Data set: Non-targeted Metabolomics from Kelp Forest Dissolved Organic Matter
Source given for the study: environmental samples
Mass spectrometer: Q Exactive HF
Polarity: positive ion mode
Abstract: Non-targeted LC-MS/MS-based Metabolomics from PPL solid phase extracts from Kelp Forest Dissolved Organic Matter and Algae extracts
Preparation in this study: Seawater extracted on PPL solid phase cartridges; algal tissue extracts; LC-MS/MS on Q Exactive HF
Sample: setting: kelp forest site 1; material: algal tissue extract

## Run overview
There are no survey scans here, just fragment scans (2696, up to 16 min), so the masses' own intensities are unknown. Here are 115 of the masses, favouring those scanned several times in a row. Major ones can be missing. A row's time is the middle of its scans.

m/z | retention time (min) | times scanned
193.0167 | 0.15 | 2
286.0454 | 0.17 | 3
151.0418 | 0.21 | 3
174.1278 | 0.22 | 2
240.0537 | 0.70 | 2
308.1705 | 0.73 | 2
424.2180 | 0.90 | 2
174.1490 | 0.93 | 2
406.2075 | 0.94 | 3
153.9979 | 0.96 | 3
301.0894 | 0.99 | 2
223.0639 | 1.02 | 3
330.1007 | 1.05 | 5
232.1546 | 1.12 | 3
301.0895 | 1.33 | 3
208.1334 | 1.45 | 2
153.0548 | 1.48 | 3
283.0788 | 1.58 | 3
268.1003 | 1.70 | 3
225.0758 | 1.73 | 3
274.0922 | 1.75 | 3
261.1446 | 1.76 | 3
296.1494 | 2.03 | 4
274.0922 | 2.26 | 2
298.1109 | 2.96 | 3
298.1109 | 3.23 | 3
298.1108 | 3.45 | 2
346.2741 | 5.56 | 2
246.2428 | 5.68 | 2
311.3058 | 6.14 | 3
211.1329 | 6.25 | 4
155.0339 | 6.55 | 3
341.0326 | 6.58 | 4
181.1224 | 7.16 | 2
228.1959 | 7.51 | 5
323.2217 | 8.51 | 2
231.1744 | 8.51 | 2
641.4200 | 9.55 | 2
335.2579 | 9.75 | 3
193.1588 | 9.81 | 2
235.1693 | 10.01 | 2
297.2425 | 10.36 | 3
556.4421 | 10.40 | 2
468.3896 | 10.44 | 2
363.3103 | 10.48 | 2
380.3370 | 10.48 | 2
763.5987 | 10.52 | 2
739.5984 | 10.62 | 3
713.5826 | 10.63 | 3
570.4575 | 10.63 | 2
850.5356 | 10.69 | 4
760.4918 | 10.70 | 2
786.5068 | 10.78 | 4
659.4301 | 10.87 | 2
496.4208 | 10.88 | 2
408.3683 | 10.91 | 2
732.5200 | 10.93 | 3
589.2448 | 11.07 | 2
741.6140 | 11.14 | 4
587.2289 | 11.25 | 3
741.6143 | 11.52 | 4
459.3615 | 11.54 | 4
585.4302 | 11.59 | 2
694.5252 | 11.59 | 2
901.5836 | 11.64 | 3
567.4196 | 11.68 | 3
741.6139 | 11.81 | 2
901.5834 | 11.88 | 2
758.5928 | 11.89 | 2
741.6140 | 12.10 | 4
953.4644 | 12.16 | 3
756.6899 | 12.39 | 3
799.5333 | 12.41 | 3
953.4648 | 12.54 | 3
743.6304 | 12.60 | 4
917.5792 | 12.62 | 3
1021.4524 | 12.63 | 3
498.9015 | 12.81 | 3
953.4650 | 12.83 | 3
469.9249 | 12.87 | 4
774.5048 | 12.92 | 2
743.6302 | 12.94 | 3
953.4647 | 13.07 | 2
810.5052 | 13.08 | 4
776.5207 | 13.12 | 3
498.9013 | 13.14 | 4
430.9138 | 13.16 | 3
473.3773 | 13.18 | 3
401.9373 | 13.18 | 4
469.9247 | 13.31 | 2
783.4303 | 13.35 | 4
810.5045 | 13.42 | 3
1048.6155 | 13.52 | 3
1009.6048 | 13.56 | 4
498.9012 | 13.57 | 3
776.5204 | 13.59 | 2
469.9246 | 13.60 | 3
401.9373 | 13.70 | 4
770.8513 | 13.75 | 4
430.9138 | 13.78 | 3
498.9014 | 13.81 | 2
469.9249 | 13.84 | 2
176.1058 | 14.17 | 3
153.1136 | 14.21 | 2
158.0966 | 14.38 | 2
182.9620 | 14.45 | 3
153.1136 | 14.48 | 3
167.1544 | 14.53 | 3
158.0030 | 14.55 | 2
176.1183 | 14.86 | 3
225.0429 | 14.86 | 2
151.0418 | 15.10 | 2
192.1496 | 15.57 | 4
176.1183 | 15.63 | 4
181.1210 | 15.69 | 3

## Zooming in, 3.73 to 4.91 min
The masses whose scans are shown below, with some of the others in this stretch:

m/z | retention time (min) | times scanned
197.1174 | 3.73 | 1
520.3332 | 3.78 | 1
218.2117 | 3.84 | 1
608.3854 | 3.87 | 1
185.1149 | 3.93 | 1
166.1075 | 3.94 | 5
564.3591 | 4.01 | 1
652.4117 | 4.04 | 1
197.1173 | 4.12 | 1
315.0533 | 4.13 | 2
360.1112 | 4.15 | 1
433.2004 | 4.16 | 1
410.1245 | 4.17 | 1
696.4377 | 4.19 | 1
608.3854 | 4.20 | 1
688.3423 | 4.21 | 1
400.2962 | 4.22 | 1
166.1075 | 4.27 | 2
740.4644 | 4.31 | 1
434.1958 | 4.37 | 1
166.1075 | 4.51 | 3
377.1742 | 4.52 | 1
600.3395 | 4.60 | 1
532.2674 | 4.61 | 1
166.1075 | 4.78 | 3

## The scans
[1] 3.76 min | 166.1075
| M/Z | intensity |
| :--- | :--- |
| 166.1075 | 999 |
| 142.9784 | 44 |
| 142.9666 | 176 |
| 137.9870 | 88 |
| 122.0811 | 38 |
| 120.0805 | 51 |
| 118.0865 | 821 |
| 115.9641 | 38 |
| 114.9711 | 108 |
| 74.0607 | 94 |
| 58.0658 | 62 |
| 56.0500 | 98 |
The ion is C6H16NO4+.
Structure candidates for C6H15NO4 [M+H]+, most likely first: 2-hydroxy-N,N-bis(2-hydroxyethyl)ethanamine oxide, [O-][N+](CCO)(CCO)CCO 45% | not listed 55%
Peaks: m/z 56.0500 C3H6N+ | m/z 58.0658 C3H8N+ | m/z 74.0607 C3H8NO+ loss of C3H8O3 | m/z 118.0865 C5H12NO2+ loss of CH4O2 | m/z 122.0811 C4H12NO3+ loss of C2H4O | m/z 166.1075 precursor

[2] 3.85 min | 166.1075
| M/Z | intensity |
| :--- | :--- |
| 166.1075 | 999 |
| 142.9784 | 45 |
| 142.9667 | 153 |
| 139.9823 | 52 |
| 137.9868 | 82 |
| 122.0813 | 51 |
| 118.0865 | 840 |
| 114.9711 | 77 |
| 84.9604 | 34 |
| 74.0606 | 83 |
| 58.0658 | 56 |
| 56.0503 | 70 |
The ion is C6H16NO4+.
Structure candidates for C6H15NO4 [M+H]+, most likely first: 2-hydroxy-N,N-bis(2-hydroxyethyl)ethanamine oxide, [O-][N+](CCO)(CCO)CCO 45% | not listed 55%
Peaks: m/z 56.0503 C3H6N+ | m/z 58.0658 C3H8N+ | m/z 74.0606 C3H8NO+ loss of C3H8O3 | m/z 118.0865 C5H12NO2+ loss of CH4O2 | m/z 122.0813 C4H12NO3+ loss of C2H4O | m/z 166.1075 precursor

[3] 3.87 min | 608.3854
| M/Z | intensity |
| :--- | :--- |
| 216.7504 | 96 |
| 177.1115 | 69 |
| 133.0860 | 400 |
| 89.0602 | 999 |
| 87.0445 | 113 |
C26H54O14, seen as [M+NH4]+; assigned to HO-PEG13-OH, OCCOCCOCCOCCOCCOCCOCCOCCOCCOCCOCCOCCOCCO. Likely class: Organooxygen compounds.
Structure candidates for C26H54O14 [M+NH4]+, most likely first: HO-PEG13-OH, OCCOCCOCCOCCOCCOCCOCCOCCOCCOCCOCCOCCOCCO 96% | not listed 4%
Peaks: m/z 87.0445 C4H7O2+ | m/z 89.0602 C4H9O2+ (piece *CCOCCO) | m/z 133.0860 C6H13O3+ (piece *CCOCCOCCO)

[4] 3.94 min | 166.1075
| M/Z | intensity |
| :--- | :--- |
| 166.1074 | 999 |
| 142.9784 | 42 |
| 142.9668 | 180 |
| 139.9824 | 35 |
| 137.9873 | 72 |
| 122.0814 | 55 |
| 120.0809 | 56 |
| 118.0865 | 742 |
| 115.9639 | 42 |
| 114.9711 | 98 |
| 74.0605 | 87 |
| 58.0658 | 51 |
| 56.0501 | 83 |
The ion is C6H16NO4+.
Structure candidates for C6H15NO4 [M+H]+, most likely first: 2-hydroxy-N,N-bis(2-hydroxyethyl)ethanamine oxide, [O-][N+](CCO)(CCO)CCO 45% | not listed 55%
Peaks: m/z 56.0501 C3H6N+ | m/z 58.0658 C3H8N+ | m/z 74.0605 C3H8NO+ loss of C3H8O3 | m/z 118.0865 C5H12NO2+ loss of CH4O2 | m/z 122.0814 C4H12NO3+ loss of C2H4O | m/z 166.1074 precursor

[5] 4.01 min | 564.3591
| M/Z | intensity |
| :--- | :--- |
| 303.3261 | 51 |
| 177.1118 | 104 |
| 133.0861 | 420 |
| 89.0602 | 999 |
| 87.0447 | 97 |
C24H50O13, seen as [M+NH4]+; assigned to dodecaethylene glycol, OCCOCCOCCOCCOCCOCCOCCOCCOCCOCCOCCOCCO. Likely class: Organooxygen compounds.
Structure candidates for C24H50O13 [M+NH4]+, most likely first: dodecaethylene glycol, OCCOCCOCCOCCOCCOCCOCCOCCOCCOCCOCCOCCO 96% | not listed 4%
Peaks: m/z 87.0447 C4H7O2+ | m/z 89.0602 C4H9O2+ (piece *CCOCCO) | m/z 133.0861 C6H13O3+ (piece *CCOCCOCCO) | m/z 177.1118 C8H17O4+ (piece *CCOCCOCCOCCO)

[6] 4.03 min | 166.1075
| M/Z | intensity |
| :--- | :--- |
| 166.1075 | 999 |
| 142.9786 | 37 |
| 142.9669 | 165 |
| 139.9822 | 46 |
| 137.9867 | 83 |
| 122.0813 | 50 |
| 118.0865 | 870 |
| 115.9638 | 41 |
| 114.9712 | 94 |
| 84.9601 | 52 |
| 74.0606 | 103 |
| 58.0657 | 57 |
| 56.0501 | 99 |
The ion is C6H16NO4+.
Structure candidates for C6H15NO4 [M+H]+, most likely first: 2-hydroxy-N,N-bis(2-hydroxyethyl)ethanamine oxide, [O-][N+](CCO)(CCO)CCO 45% | not listed 55%
Peaks: m/z 56.0501 C3H6N+ | m/z 58.0657 C3H8N+ | m/z 74.0606 C3H8NO+ loss of C3H8O3 | m/z 118.0865 C5H12NO2+ loss of CH4O2 | m/z 122.0813 C4H12NO3+ loss of C2H4O | m/z 166.1075 precursor

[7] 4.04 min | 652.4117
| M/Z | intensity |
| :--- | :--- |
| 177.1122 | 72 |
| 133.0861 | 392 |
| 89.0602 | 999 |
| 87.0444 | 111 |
Level 3: C28H58O15 | [M+NH4]+ | HO-PEG14-OH or isomer | OCCOCCOCCOCCOCCOCCOCCOCCOCCOCCOCCOCCOCCOCCO.
Peaks: m/z 87.0444 C4H7O2+ | m/z 89.0602 C4H9O2+ | m/z 133.0861 C6H13O3+ | m/z 177.1122 C8H17O4+

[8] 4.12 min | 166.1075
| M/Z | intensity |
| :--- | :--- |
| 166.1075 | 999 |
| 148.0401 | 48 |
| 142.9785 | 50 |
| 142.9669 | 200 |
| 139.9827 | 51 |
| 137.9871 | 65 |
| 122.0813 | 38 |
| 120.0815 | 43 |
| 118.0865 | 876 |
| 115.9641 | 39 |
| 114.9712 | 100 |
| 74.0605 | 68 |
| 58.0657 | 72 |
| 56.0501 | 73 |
The ion is C6H16NO4+.
Structure candidates for C6H15NO4 [M+H]+, most likely first: 2-hydroxy-N,N-bis(2-hydroxyethyl)ethanamine oxide, [O-][N+](CCO)(CCO)CCO 45% | not listed 55%
Peaks: m/z 56.0501 C3H6N+ | m/z 58.0657 C3H8N+ | m/z 74.0605 C3H8NO+ loss of C3H8O3 | m/z 118.0865 C5H12NO2+ loss of CH4O2 | m/z 122.0813 C4H12NO3+ loss of C2H4O | m/z 166.1075 precursor

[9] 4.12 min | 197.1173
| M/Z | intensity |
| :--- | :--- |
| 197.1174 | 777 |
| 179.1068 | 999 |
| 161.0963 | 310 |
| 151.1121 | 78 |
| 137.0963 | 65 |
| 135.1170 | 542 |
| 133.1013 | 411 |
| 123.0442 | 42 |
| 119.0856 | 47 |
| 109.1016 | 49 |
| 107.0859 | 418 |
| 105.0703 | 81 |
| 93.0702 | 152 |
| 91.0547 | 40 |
Putatively Loliolide (C11H16O3, [M+H]+): CC1(C)CC(O)CC2(C)OC(=O)C=C12. Compound class: Organoheterocyclic compounds > Benzofurans.
Peaks: m/z 91.0547 C7H7+ | m/z 93.0702 C7H9+ | m/z 105.0703 C8H9+ loss of C3H8O3 | m/z 107.0859 C8H11+ loss of C3H6O3 | m/z 109.1016 C8H13+ loss of C3H4O3 | m/z 119.0856 C9H11+ loss of C2H6O3 | m/z 123.0442 C7H7O2+ loss of C4H10O | m/z 133.1013 C10H13+ loss of CH2O2 + H2O | m/z 135.1170 C10H15+ loss of CH2O3 | m/z 137.0963 C9H13O+ loss of C2H4O2 | m/z 151.1121 C10H15O+ loss of CH2O2 | m/z 161.0963 C11H13O+ loss of 2 H2O | m/z 179.1068 C11H15O2+ loss of H2O | m/z 197.1174 precursor

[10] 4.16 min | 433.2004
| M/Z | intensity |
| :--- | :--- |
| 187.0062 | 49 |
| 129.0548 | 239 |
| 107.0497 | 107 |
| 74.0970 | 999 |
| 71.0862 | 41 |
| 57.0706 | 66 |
Ranked ion formulas (unconfirmed): C19H33N2O7S+ 0.57. Under C19H33N2O7S+: assigned ions: 187.0062 C7H7O4S+, 129.0548 C6H9O3+, 107.0497 C7H7O+, 74.0970 C4H12N+, 71.0862 C5H11+, 57.0706 C4H9+.

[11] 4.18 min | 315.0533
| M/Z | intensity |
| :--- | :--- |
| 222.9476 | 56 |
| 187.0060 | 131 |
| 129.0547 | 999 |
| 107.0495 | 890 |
Level 4: C13H14O7S | [M+H]+.
Peaks: m/z 107.0495 C7H7O+ | m/z 129.0547 C6H9O3+ | m/z 187.0060 C7H7O4S+

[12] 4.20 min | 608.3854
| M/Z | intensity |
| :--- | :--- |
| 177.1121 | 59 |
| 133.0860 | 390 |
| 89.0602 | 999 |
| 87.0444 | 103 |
C26H54O14, seen as [M+NH4]+; assigned to HO-PEG13-OH, OCCOCCOCCOCCOCCOCCOCCOCCOCCOCCOCCOCCOCCO. Likely class: Organooxygen compounds.
Structure candidates for C26H54O14 [M+NH4]+, most likely first: HO-PEG13-OH, OCCOCCOCCOCCOCCOCCOCCOCCOCCOCCOCCOCCOCCO 97% | not listed 3%
Peaks: m/z 87.0444 C4H7O2+ | m/z 89.0602 C4H9O2+ (piece *CCOCCO) | m/z 133.0860 C6H13O3+ (piece *CCOCCOCCO) | m/z 177.1121 C8H17O4+ (piece *CCOCCOCCOCCO)

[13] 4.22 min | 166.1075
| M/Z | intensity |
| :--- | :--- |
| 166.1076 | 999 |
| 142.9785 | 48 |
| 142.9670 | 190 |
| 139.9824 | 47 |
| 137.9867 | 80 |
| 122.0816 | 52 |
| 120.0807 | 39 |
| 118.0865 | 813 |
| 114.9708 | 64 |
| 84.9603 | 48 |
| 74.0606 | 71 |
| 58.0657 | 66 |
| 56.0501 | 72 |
The ion is C6H16NO4+.
Structure candidates for C6H15NO4 [M+H]+, most likely first: 2-hydroxy-N,N-bis(2-hydroxyethyl)ethanamine oxide, [O-][N+](CCO)(CCO)CCO 45% | not listed 55%
Peaks: m/z 56.0501 C3H6N+ | m/z 58.0657 C3H8N+ | m/z 74.0606 C3H8NO+ loss of C3H8O3 | m/z 118.0865 C5H12NO2+ loss of CH4O2 | m/z 122.0816 C4H12NO3+ loss of C2H4O | m/z 166.1076 precursor

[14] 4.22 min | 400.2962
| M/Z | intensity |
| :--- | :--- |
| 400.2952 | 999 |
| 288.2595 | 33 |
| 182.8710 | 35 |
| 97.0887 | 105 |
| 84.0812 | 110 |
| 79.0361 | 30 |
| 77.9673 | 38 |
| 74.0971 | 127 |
By mass alone: 84.0812 C5H10N+, 74.0971 C4H12N+. Ranked ion formulas (unconfirmed): C24H38N3O2+ 0.18.

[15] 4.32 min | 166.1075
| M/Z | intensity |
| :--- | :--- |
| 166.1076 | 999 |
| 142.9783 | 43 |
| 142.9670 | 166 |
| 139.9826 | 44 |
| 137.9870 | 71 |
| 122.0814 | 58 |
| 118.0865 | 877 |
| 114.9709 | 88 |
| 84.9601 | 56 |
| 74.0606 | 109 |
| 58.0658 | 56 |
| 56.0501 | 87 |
The ion is C6H16NO4+.
Structure candidates for C6H15NO4 [M+H]+, most likely first: 2-hydroxy-N,N-bis(2-hydroxyethyl)ethanamine oxide, [O-][N+](CCO)(CCO)CCO 45% | not listed 55%
Peaks: m/z 56.0501 C3H6N+ | m/z 58.0658 C3H8N+ | m/z 74.0606 C3H8NO+ loss of C3H8O3 | m/z 118.0865 C5H12NO2+ loss of CH4O2 | m/z 122.0814 C4H12NO3+ loss of C2H4O | m/z 166.1076 precursor

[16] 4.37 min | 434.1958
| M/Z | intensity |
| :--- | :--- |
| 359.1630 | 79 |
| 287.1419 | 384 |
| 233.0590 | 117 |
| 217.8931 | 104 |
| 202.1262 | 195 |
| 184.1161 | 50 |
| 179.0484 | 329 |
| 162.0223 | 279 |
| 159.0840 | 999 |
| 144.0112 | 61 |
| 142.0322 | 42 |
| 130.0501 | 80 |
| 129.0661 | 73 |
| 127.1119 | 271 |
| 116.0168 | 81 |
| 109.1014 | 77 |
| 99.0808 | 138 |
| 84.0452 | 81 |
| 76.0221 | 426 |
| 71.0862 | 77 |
Ion C18H32N3O7S+, likely [M+H]+ of C18H31N3O7S; structure open. Likely class: Carboxylic acids and derivatives.
Structure candidates for C18H31N3O7S [M+H]+, most likely first: CCCCCC(=O)CCSCC(NC(=O)CCC(N)C(=O)O)C(=O)NCC(=O)O (in silico) 21% | not listed 79%
Peaks: m/z 71.0862 C5H11+ | m/z 76.0221 C2H6NS+ | m/z 84.0452 C4H6NO+ | m/z 99.0808 C6H11O+ | m/z 109.1014 C8H13+ | m/z 116.0168 C4H6NOS+ | m/z 127.1119 C8H15O+ | m/z 129.0661 C5H9N2O2+ | m/z 130.0501 C5H8NO3+ | m/z 142.0322 C6H8NOS+ | m/z 144.0112 C5H6NO2S+ | m/z 159.0840 C8H15OS+ | m/z 162.0223 C5H8NO3S+ | m/z 184.1161 C10H18NS+ | m/z 202.1262 C10H20NOS+

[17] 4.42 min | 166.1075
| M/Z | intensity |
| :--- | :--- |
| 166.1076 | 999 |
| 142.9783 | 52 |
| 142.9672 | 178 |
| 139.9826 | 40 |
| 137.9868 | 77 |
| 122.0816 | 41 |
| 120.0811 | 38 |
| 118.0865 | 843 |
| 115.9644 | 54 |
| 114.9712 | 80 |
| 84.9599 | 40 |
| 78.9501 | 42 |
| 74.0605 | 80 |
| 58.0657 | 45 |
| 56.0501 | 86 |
The ion is C6H16NO4+.
Structure candidates for C6H15NO4 [M+H]+, most likely first: 2-hydroxy-N,N-bis(2-hydroxyethyl)ethanamine oxide, [O-][N+](CCO)(CCO)CCO 45% | not listed 55%
Peaks: m/z 56.0501 C3H6N+ | m/z 58.0657 C3H8N+ | m/z 74.0605 C3H8NO+ loss of C3H8O3 | m/z 118.0865 C5H12NO2+ loss of CH4O2 | m/z 122.0816 C4H12NO3+ loss of C2H4O | m/z 166.1076 precursor

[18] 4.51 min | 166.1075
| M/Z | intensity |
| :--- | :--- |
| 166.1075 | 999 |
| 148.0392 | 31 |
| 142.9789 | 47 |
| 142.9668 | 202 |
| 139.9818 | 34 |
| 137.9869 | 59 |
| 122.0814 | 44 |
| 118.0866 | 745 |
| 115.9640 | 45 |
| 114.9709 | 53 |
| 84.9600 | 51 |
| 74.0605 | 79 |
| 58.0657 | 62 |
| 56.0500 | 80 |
The ion is C6H16NO4+.
Structure candidates for C6H15NO4 [M+H]+, most likely first: 2-hydroxy-N,N-bis(2-hydroxyethyl)ethanamine oxide, [O-][N+](CCO)(CCO)CCO 45% | not listed 55%
Peaks: m/z 56.0500 C3H6N+ | m/z 58.0657 C3H8N+ | m/z 74.0605 C3H8NO+ loss of C3H8O3 | m/z 118.0866 C5H12NO2+ loss of CH4O2 | m/z 122.0814 C4H12NO3+ loss of C2H4O | m/z 166.1075 precursor

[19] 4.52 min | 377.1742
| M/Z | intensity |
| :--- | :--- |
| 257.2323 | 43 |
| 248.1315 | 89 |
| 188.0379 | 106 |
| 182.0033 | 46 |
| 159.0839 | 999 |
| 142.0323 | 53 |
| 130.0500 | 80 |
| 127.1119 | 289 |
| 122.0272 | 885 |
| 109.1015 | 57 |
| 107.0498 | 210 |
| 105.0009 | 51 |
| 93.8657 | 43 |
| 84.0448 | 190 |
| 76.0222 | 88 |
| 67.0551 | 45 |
Ion C16H29N2O6S+, likely [M+H]+ of C16H28N2O6S; structure open. Likely class: Carboxylic acids and derivatives.
Structure candidates for C16H28N2O6S [M+H]+, most likely first: CCCCCC(=O)CCSCC(NC(=O)CCC(N)C(=O)O)C(=O)O (in silico) 22% | not listed 78%
Peaks: m/z 67.0551 C5H7+ | m/z 76.0222 C2H6NS+ | m/z 84.0448 C4H6NO+ | m/z 105.0009 C3H5O2S+ | m/z 107.0498 C7H7O+ | m/z 109.1015 C8H13+ | m/z 122.0272 C3H8NO2S+ | m/z 127.1119 C8H15O+ | m/z 130.0500 C5H8NO3+ | m/z 142.0323 C6H8NOS+ | m/z 159.0839 C8H15OS+ | m/z 188.0379 C7H10NO3S+ | m/z 248.1315 C11H22NO3S+

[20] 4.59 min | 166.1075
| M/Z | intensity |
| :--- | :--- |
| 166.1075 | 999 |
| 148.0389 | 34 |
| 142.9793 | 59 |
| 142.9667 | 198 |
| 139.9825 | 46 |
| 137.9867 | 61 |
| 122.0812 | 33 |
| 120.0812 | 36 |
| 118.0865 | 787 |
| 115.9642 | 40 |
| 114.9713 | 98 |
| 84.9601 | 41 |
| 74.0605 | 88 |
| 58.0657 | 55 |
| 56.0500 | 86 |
The ion is C6H16NO4+.
Structure candidates for C6H15NO4 [M+H]+, most likely first: 2-hydroxy-N,N-bis(2-hydroxyethyl)ethanamine oxide, [O-][N+](CCO)(CCO)CCO 45% | not listed 55%
Peaks: m/z 56.0500 C3H6N+ | m/z 58.0657 C3H8N+ | m/z 74.0605 C3H8NO+ loss of C3H8O3 | m/z 118.0865 C5H12NO2+ loss of CH4O2 | m/z 122.0812 C4H12NO3+ loss of C2H4O | m/z 166.1075 precursor

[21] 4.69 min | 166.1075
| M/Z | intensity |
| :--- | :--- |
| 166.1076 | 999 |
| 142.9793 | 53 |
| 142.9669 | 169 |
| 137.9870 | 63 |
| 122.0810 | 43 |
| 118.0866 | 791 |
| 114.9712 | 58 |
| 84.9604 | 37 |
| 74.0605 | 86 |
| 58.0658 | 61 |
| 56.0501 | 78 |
The ion is C6H16NO4+.
Structure candidates for C6H15NO4 [M+H]+, most likely first: 2-hydroxy-N,N-bis(2-hydroxyethyl)ethanamine oxide, [O-][N+](CCO)(CCO)CCO 45% | not listed 55%
Peaks: m/z 56.0501 C3H6N+ | m/z 58.0658 C3H8N+ | m/z 74.0605 C3H8NO+ loss of C3H8O3 | m/z 118.0866 C5H12NO2+ loss of CH4O2 | m/z 122.0810 C4H12NO3+ loss of C2H4O | m/z 166.1076 precursor

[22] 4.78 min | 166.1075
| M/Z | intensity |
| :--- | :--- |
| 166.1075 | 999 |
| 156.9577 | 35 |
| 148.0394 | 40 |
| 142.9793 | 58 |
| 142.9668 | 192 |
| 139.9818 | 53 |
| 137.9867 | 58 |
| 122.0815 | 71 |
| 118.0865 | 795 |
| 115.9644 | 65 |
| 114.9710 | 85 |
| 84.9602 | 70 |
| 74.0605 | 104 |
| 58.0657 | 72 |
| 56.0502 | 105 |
The ion is C6H16NO4+.
Structure candidates for C6H15NO4 [M+H]+, most likely first: 2-hydroxy-N,N-bis(2-hydroxyethyl)ethanamine oxide, [O-][N+](CCO)(CCO)CCO 45% | not listed 55%
Peaks: m/z 56.0502 C3H6N+ | m/z 58.0657 C3H8N+ | m/z 74.0605 C3H8NO+ loss of C3H8O3 | m/z 118.0865 C5H12NO2+ loss of CH4O2 | m/z 122.0815 C4H12NO3+ loss of C2H4O | m/z 166.1075 precursor

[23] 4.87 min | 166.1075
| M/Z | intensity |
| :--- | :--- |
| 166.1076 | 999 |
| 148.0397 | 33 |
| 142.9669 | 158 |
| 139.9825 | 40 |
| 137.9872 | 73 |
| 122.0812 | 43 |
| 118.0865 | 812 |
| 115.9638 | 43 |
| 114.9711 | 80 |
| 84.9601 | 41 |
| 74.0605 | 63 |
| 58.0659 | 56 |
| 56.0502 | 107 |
The ion is C6H16NO4+.
Structure candidates for C6H15NO4 [M+H]+, most likely first: 2-hydroxy-N,N-bis(2-hydroxyethyl)ethanamine oxide, [O-][N+](CCO)(CCO)CCO 45% | not listed 55%
Peaks: m/z 56.0502 C3H6N+ | m/z 58.0659 C3H8N+ | m/z 74.0605 C3H8NO+ loss of C3H8O3 | m/z 118.0865 C5H12NO2+ loss of CH4O2 | m/z 122.0812 C4H12NO3+ loss of C2H4O | m/z 166.1076 precursor

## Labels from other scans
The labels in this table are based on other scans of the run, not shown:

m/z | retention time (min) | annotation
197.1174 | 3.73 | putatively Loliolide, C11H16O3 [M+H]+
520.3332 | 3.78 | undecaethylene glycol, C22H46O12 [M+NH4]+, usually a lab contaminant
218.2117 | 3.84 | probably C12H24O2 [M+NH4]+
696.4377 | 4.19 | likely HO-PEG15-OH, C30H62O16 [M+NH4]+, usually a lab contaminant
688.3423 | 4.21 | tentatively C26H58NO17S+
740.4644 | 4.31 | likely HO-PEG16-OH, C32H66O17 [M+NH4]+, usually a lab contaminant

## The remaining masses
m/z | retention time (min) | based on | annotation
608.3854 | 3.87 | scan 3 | HO-PEG13-OH, C26H54O14 [M+NH4]+, usually a lab contaminant
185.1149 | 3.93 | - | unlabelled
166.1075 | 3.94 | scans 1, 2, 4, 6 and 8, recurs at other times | C6H16NO4+ (perhaps background, or a peak's tail)
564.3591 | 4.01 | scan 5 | dodecaethylene glycol, C24H50O13 [M+NH4]+, usually a lab contaminant
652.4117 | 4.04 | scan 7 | tentatively HO-PEG14-OH or an isomer, C28H58O15 [M+NH4]+, usually a lab contaminant
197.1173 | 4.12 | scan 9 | putatively Loliolide, C11H16O3 [M+H]+
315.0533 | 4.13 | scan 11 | probably C13H14O7S [M+H]+
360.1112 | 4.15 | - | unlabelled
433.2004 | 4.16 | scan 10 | unlabelled
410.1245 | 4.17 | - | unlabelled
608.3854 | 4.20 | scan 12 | HO-PEG13-OH, C26H54O14 [M+NH4]+, usually a lab contaminant
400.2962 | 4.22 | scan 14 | unlabelled
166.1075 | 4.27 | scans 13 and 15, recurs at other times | C6H16NO4+ (perhaps background, or a peak's tail)
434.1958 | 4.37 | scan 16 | probably C18H31N3O7S [M+H]+
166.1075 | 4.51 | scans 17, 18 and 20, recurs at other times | C6H16NO4+ (perhaps background, or a peak's tail)
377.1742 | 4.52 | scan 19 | probably C16H28N2O6S [M+H]+
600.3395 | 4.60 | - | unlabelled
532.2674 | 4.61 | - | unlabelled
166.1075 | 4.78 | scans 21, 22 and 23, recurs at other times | C6H16NO4+ (perhaps background, or a peak's tail)